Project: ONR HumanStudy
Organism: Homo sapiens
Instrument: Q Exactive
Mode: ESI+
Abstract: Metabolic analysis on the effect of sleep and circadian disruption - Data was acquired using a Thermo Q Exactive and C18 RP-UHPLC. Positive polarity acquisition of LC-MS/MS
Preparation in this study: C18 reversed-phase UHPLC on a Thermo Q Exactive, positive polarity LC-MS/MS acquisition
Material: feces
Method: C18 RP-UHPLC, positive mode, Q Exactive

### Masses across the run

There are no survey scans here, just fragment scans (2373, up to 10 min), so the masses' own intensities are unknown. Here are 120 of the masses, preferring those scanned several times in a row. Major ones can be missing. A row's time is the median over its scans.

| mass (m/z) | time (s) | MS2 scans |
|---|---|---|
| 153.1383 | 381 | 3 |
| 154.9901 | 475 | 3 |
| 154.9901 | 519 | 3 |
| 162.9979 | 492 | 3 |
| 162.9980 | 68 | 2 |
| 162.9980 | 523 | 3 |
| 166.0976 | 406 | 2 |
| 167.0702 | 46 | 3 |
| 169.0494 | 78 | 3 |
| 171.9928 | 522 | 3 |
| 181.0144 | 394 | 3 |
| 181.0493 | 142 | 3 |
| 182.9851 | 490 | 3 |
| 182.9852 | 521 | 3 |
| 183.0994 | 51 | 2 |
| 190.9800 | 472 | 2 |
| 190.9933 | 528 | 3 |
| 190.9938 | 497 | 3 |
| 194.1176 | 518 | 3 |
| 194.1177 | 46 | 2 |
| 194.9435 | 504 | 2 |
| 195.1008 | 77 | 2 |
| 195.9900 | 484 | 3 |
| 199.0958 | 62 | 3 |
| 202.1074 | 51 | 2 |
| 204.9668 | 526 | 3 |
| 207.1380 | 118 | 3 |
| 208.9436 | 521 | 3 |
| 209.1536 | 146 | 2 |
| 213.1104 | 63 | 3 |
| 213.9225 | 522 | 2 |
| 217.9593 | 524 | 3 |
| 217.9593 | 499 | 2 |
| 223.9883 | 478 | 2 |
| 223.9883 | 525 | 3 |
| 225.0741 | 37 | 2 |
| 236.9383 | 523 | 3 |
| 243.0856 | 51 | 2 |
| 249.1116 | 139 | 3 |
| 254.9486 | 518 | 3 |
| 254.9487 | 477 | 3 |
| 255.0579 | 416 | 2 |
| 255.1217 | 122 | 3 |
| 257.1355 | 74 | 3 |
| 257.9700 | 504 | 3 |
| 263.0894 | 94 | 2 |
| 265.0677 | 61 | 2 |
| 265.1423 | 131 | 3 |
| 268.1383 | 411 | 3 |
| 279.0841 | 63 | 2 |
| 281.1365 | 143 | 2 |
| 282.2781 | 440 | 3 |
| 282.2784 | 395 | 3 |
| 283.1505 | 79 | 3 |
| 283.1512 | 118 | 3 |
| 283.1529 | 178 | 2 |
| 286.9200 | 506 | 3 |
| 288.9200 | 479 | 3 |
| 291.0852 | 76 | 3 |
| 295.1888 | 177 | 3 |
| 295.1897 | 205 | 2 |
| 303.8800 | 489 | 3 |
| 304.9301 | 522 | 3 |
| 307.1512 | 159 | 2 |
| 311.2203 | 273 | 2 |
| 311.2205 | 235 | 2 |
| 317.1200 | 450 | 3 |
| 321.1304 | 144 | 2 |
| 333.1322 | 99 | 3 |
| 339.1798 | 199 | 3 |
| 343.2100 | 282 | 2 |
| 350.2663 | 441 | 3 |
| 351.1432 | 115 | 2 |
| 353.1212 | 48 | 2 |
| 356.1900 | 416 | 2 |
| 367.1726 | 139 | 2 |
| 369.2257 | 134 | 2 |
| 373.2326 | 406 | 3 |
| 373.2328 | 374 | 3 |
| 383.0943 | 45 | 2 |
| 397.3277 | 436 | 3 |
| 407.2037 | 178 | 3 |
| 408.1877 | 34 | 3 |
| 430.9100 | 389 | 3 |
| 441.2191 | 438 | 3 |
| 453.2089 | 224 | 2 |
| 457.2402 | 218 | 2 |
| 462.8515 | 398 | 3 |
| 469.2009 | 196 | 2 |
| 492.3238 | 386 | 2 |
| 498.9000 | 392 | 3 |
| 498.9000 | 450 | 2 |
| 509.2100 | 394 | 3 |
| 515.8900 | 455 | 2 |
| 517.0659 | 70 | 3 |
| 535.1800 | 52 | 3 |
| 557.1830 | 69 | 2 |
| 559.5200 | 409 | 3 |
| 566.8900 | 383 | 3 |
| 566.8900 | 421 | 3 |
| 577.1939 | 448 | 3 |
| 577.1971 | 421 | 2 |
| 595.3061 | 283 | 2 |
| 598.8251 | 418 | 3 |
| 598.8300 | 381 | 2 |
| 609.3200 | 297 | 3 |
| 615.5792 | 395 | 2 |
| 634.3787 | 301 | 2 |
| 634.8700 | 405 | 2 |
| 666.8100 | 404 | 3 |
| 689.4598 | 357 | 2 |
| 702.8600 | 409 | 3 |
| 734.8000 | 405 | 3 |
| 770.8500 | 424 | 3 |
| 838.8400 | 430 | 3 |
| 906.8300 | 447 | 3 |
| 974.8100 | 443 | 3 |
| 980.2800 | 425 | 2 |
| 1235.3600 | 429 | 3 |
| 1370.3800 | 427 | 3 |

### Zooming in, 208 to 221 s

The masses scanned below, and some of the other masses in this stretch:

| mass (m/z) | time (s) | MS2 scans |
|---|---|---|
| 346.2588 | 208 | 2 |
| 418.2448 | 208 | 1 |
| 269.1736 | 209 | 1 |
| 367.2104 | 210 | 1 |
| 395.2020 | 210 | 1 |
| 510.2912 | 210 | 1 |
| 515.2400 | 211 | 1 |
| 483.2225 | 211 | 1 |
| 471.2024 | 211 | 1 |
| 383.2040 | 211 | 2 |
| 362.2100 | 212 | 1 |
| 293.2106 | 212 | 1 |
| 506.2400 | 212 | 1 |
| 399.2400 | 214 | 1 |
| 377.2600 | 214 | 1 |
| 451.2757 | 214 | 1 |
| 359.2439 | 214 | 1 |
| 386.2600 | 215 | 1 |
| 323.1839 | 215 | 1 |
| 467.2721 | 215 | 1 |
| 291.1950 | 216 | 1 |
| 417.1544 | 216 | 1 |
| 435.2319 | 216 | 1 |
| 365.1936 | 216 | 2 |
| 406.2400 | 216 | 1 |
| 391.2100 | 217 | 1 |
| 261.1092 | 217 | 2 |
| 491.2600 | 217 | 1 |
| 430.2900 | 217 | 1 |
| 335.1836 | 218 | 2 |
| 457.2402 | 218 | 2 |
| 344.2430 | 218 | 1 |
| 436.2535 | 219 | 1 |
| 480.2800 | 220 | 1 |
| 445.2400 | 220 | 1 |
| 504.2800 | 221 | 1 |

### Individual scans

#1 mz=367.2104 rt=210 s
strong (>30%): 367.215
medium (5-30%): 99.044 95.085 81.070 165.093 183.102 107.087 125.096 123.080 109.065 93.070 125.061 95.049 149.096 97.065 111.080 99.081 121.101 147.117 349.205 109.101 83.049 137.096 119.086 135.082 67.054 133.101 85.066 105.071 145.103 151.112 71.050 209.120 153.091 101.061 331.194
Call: Small ions: 147.117 C11H15+, 133.101 C10H13+, 119.086 C9H11+, 109.101 C8H13+, 107.087 C8H11+, 105.071 C8H9+, 101.061 C5H9O2+, 99.081 C6H11O+, 95.085 C7H11+, 93.070 C7H9+, 81.070 C6H9+, 67.054 C5H7+. No formula scored well. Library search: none. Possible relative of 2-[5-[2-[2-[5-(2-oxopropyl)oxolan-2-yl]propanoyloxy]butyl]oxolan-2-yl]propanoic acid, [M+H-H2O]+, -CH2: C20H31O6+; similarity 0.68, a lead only.

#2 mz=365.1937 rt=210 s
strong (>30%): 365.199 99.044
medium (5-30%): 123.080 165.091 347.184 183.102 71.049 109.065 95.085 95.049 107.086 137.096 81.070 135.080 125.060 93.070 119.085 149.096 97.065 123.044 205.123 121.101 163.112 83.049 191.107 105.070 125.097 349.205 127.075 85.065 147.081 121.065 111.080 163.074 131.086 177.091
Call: Ion formula probably C20H29O6+. A better scan would help confirm this. Estimated probability 0.65.
Peak assignments: 71.049: C4H7O+; 81.070: C6H9+; 83.049: C5H7O+; 85.065: C5H9O+; 93.070: C7H9+; 95.049: C6H7O+; 95.085: C7H11+; 97.065: C6H9O+; 99.044: C5H7O2+; 105.070: C8H9+; 107.086: C8H11+; 109.065: C7H9O+; 111.080: C7H11O+; 119.085: C9H11+; 121.065: C8H9O+; 123.044: C7H7O2+; 125.060: C7H9O2+; 127.075: C7H11O2+; 131.086: C10H11+; 137.096: C9H13O+; 147.081: C10H11O+; 149.096: C10H13O+; 163.074: C10H11O2+; 163.112: C11H15O+; 165.091: C10H13O2+; 177.091: C11H13O2+; 183.102: C10H15O3+; 191.107: C12H15O2+; 205.123: C13H17O2+; 347.184: C20H27O5+ (H2O lost); 365.199: C20H29O6+ (precursor)

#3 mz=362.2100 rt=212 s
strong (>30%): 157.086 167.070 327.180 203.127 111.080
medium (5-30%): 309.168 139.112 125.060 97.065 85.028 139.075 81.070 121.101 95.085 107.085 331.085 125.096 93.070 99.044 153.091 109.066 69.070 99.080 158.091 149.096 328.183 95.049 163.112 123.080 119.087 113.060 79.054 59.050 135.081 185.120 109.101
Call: Small ions: 109.101 C8H13+, 109.066 C7H9O+, 107.085 C8H11+, 95.085 C7H11+, 93.070 C7H9+, 85.028 C4H5O2+, 81.070 C6H9+, 79.054 C6H7+, 69.070 C5H9+, 59.050 C3H7O+. No formula scored well. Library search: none.

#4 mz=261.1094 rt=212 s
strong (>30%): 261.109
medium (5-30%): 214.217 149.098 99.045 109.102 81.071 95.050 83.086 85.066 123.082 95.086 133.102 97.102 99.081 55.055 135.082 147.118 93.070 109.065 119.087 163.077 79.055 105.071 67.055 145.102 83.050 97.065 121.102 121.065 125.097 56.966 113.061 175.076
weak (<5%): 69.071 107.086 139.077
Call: Small ions: 139.077 C8H11O2+, 133.102 C10H13+, 113.061 C6H9O2+, 109.102 C8H13+, 107.086 C8H11+, 105.071 C8H9+, 99.045 C5H7O2+, 97.102 C7H13+, 95.086 C7H11+, 95.050 C6H7O+, 93.070 C7H9+, 83.086 C6H11+, 81.071 C6H9+, 79.055 C6H7+, 69.071 C5H9+, 67.055 C5H7+, 55.055 C4H7+. No formula scored well. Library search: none.

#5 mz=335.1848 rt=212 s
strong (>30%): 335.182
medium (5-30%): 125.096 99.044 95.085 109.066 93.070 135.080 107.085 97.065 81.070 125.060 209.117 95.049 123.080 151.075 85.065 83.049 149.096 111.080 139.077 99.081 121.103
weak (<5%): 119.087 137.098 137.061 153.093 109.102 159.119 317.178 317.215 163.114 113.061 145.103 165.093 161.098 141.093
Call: Likely formula C17H28O5 ([M+Na]+, ion C17H28NaO5+). Estimated probability 0.77.
Peak assignments: 81.070: C6H9+; 83.049: C5H7O+; 85.065: C5H9O+; 93.070: C7H9+; 95.049: C6H7O+; 95.085: C7H11+; 97.065: C6H9O+; 99.044: C5H7O2+; 99.081: C6H11O+; 107.085: C8H11+; 109.066: C7H9O+; 109.102: C8H13+; 111.080: C7H11O+; 113.061: C6H9O2+; 119.087: C9H11+; 125.060: C7H9O2+; 149.096: C10H13O+; 151.075: C9H11O2+; 209.117: C12H17O3+; 335.182: C17H28NaO5+ (precursor)

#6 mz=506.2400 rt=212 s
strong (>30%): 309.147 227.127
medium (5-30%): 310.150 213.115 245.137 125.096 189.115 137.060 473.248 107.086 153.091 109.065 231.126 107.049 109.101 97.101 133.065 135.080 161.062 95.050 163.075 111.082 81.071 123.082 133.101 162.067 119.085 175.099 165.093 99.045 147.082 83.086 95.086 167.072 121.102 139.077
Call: Ion formula C26H36NO9+; adduct and structure open. Estimated probability 0.97.
Peak assignments: 81.071: C6H9+; 83.086: C6H11+; 95.050: C6H7O+; 95.086: C7H11+; 97.101: C7H13+; 99.045: C5H7O2+; 107.049: C7H7O+; 107.086: C8H11+; 109.065: C7H9O+; 109.101: C8H13+; 111.082: C7H11O+; 119.085: C9H11+; 133.065: C9H9O+; 133.101: C10H13+; 137.060: C8H9O2+; 163.075: C10H11O2+; 227.127: C12H19O4+; 245.137: C12H21O5+; 309.147: C20H21O3+

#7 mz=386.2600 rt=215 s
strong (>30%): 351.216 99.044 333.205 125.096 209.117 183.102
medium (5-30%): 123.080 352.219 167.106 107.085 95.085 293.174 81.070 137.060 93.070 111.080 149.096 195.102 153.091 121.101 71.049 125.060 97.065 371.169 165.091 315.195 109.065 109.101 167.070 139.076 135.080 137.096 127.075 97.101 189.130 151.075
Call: Small ions: 109.101 C8H13+, 107.085 C8H11+, 97.101 C7H13+, 95.085 C7H11+, 93.070 C7H9+, 81.070 C6H9+. No formula scored well. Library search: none.

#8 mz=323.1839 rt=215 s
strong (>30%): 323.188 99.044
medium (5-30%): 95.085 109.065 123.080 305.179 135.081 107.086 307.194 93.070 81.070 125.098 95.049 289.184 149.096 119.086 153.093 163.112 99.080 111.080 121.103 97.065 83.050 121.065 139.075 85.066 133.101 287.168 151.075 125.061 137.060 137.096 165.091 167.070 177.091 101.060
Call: Ion formula probably C18H27O5+. A better scan would help confirm this. Estimated probability 0.74.
Peak assignments: 81.070: C6H9+; 83.050: C5H7O+; 85.066: C5H9O+; 93.070: C7H9+; 95.049: C6H7O+; 95.085: C7H11+; 97.065: C6H9O+; 99.044: C5H7O2+; 99.080: C6H11O+; 101.060: C5H9O2+; 107.086: C8H11+; 109.065: C7H9O+; 111.080: C7H11O+; 119.086: C9H11+; 121.065: C8H9O+; 133.101: C10H13+; 137.060: C8H9O2+; 137.096: C9H13O+; 139.075: C8H11O2+; 149.096: C10H13O+; 151.075: C9H11O2+; 163.112: C11H15O+; 165.091: C10H13O2+; 167.070: C9H11O3+; 177.091: C11H13O2+; 323.188: C18H27O5+ (precursor)

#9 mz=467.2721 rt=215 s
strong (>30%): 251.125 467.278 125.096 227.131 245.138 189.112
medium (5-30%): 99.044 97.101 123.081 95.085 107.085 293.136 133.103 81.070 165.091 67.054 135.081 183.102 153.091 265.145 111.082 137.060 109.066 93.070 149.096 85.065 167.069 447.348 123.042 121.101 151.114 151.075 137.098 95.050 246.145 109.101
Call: Small ions: 111.082 C7H11O+, 109.101 C8H13+, 109.066 C7H9O+, 107.085 C8H11+, 97.101 C7H13+, 95.085 C7H11+, 95.050 C6H7O+, 93.070 C7H9+, 81.070 C6H9+, 67.054 C5H7+. No formula scored well. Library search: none.

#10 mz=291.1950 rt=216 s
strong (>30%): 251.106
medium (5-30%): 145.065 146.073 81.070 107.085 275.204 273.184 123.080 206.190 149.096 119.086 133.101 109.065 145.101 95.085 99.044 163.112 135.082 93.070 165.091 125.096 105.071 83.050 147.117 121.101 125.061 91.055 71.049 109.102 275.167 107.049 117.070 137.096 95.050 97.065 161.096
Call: Ion formula C18H27O3+; adduct and structure open. Much of the strong signal is not assigned to this ion.

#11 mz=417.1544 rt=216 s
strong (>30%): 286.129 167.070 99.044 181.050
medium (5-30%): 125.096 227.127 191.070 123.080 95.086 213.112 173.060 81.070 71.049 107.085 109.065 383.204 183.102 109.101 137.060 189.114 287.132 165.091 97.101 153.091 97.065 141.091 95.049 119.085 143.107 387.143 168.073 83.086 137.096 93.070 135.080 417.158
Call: Ion formula probably C22H25O8+. Estimated probability 0.56.
Peak assignments: 71.049: C4H7O+; 81.070: C6H9+; 83.086: C6H11+; 93.070: C7H9+; 95.049: C6H7O+; 95.086: C7H11+; 97.065: C6H9O+; 97.101: C7H13+; 99.044: C5H7O2+; 107.085: C8H11+; 109.065: C7H9O+; 109.101: C8H13+; 119.085: C9H11+; 137.060: C8H9O2+; 137.096: C9H13O+; 141.091: C8H13O2+; 143.107: C8H15O2+; 165.091: C10H13O2+; 167.070: C9H11O3+; 173.060: C11H9O2+; 181.050: C9H9O4+; 183.102: C10H15O3+; 191.070: C11H11O3+; 213.112: C11H17O4+; 227.127: C12H19O4+; 387.143: C21H23O7+ (CH2O lost); 417.158: C22H25O8+ (precursor)

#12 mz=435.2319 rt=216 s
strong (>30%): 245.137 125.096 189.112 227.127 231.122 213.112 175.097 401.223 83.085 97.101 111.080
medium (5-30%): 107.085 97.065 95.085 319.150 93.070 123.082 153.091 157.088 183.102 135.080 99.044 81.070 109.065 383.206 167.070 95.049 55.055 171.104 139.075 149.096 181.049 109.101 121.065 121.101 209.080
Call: Small ions: 109.101 C8H13+, 107.085 C8H11+, 97.101 C7H13+, 95.085 C7H11+, 93.070 C7H9+, 83.085 C6H11+, 81.070 C6H9+, 55.055 C4H7+. Formula candidates: C19H35N2O9+, score 0.09; C23H35N2O4S+, score 0.08. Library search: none.

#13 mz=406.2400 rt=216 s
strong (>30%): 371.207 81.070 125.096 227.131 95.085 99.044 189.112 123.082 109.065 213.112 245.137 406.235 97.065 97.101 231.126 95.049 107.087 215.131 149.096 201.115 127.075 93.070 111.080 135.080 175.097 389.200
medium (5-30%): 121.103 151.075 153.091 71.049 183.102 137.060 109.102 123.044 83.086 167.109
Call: Ion formula probably C19H36NO8+. Estimated probability 0.51.
Peak assignments: 71.049: C4H7O+; 81.070: C6H9+; 83.086: C6H11+; 93.070: C7H9+; 95.049: C6H7O+; 95.085: C7H11+; 97.065: C6H9O+; 97.101: C7H13+; 99.044: C5H7O2+; 107.087: C8H11+; 109.065: C7H9O+; 109.102: C8H13+; 111.080: C7H11O+; 123.044: C7H7O2+; 127.075: C7H11O2+; 137.060: C8H9O2+; 149.096: C10H13O+; 151.075: C9H11O2+; 175.097: C8H15O4+; 183.102: C10H15O3+; 189.112: C9H17O4+; 213.112: C11H17O4+; 245.137: C12H21O5+; 371.207: C19H31O7+ (H2O + NH3 lost)

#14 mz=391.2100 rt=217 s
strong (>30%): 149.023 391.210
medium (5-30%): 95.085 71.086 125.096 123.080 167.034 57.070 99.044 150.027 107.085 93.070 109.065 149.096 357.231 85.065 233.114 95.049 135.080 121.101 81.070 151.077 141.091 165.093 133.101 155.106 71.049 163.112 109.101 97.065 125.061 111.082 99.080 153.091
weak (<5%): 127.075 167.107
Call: Ion formula probably C20H32NaO6+. Estimated probability 0.67.
Peak assignments: 57.070: C4H9+; 71.049: C4H7O+; 71.086: C5H11+; 81.070: C6H9+; 85.065: C5H9O+; 93.070: C7H9+; 95.049: C6H7O+; 95.085: C7H11+; 97.065: C6H9O+; 99.044: C5H7O2+; 99.080: C6H11O+; 107.085: C8H11+; 109.065: C7H9O+; 109.101: C8H13+; 111.082: C7H11O+; 127.075: C7H11O2+; 133.101: C10H13+; 141.091: C8H13O2+; 149.023: C8H5O3+; 149.096: C10H13O+; 155.106: C9H15O2+; 163.112: C11H15O+; 167.034: C8H7O4+; 167.107: C10H15O2+; 233.114: C12H18NaO3+; 391.210: C20H32NaO6+ (precursor)

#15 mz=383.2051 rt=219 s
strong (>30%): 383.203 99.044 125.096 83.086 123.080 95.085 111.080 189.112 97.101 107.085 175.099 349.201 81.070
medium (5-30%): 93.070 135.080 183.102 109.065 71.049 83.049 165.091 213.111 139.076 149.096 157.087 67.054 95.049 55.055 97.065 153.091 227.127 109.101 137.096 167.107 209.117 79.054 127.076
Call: Ion formula probably C18H32NaO7+. The call may need more than this one scan. Estimated probability 0.64.
Peak assignments: 55.055: C4H7+; 67.054: C5H7+; 71.049: C4H7O+; 79.054: C6H7+; 81.070: C6H9+; 83.049: C5H7O+; 83.086: C6H11+; 93.070: C7H9+; 95.049: C6H7O+; 95.085: C7H11+; 97.065: C6H9O+; 97.101: C7H13+; 99.044: C5H7O2+; 107.085: C8H11+; 109.065: C7H9O+; 109.101: C8H13+; 111.080: C7H11O+; 127.076: C7H11O2+; 137.096: C9H13O+; 139.076: C8H11O2+; 149.096: C10H13O+; 165.091: C10H13O2+; 167.107: C10H15O2+; 183.102: C10H15O3+; 189.112: C9H17O4+; 209.117: C12H17O3+; 383.203: C18H32NaO7+ (precursor)
Structure candidates for C18H32O7 [M+Na]+, most likely first: Tributyl citrate, CCCCOC(=O)CC(O)(CC(=O)OCCCC)C(=O)OCCCC 0.43; none of these 0.57

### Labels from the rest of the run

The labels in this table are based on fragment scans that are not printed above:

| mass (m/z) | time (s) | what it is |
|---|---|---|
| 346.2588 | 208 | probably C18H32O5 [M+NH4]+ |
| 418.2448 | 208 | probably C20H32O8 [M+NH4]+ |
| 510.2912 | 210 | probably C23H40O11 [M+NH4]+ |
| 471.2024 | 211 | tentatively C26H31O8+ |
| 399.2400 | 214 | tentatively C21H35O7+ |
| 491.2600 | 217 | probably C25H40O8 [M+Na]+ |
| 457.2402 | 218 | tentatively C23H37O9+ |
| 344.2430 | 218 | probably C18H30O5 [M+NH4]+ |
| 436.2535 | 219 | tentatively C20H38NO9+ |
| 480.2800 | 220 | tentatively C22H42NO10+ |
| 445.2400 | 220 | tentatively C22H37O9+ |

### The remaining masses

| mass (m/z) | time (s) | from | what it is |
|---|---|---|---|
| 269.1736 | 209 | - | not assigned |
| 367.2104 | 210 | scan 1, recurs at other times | not assigned (perhaps background, or a peak's tail) |
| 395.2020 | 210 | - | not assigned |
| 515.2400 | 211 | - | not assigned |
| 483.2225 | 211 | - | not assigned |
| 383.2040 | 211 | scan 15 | tentatively C18H32NaO7+ |
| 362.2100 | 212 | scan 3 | not assigned |
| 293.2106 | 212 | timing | probably [M+H-2H2O]+ of the molecule that gives 346.2588 (C18H32O5) |
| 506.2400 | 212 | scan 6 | C26H36NO9+ |
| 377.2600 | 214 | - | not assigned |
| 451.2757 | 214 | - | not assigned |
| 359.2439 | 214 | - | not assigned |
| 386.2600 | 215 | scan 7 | not assigned |
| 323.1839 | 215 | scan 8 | tentatively C18H27O5+ |
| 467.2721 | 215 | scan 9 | not assigned |
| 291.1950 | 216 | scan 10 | probably C18H27O3+ (the spectrum may be mixed) |
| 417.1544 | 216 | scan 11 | tentatively C22H25O8+ |
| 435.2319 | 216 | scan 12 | not assigned |
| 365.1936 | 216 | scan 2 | tentatively C20H29O6+ |
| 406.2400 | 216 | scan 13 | tentatively C19H36NO8+ |
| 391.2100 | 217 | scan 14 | tentatively C20H32NaO6+ |
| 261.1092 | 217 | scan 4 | not assigned |
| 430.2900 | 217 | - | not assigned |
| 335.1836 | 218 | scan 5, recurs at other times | probably C17H28O5 [M+Na]+ (perhaps background, or a peak's tail) |
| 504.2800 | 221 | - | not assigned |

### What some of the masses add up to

- At 208 s, 2 masses probably come from one molecule, C18H32O5: 346.2588 [M+NH4]+ and 293.2106 [M+H-2H2O]+.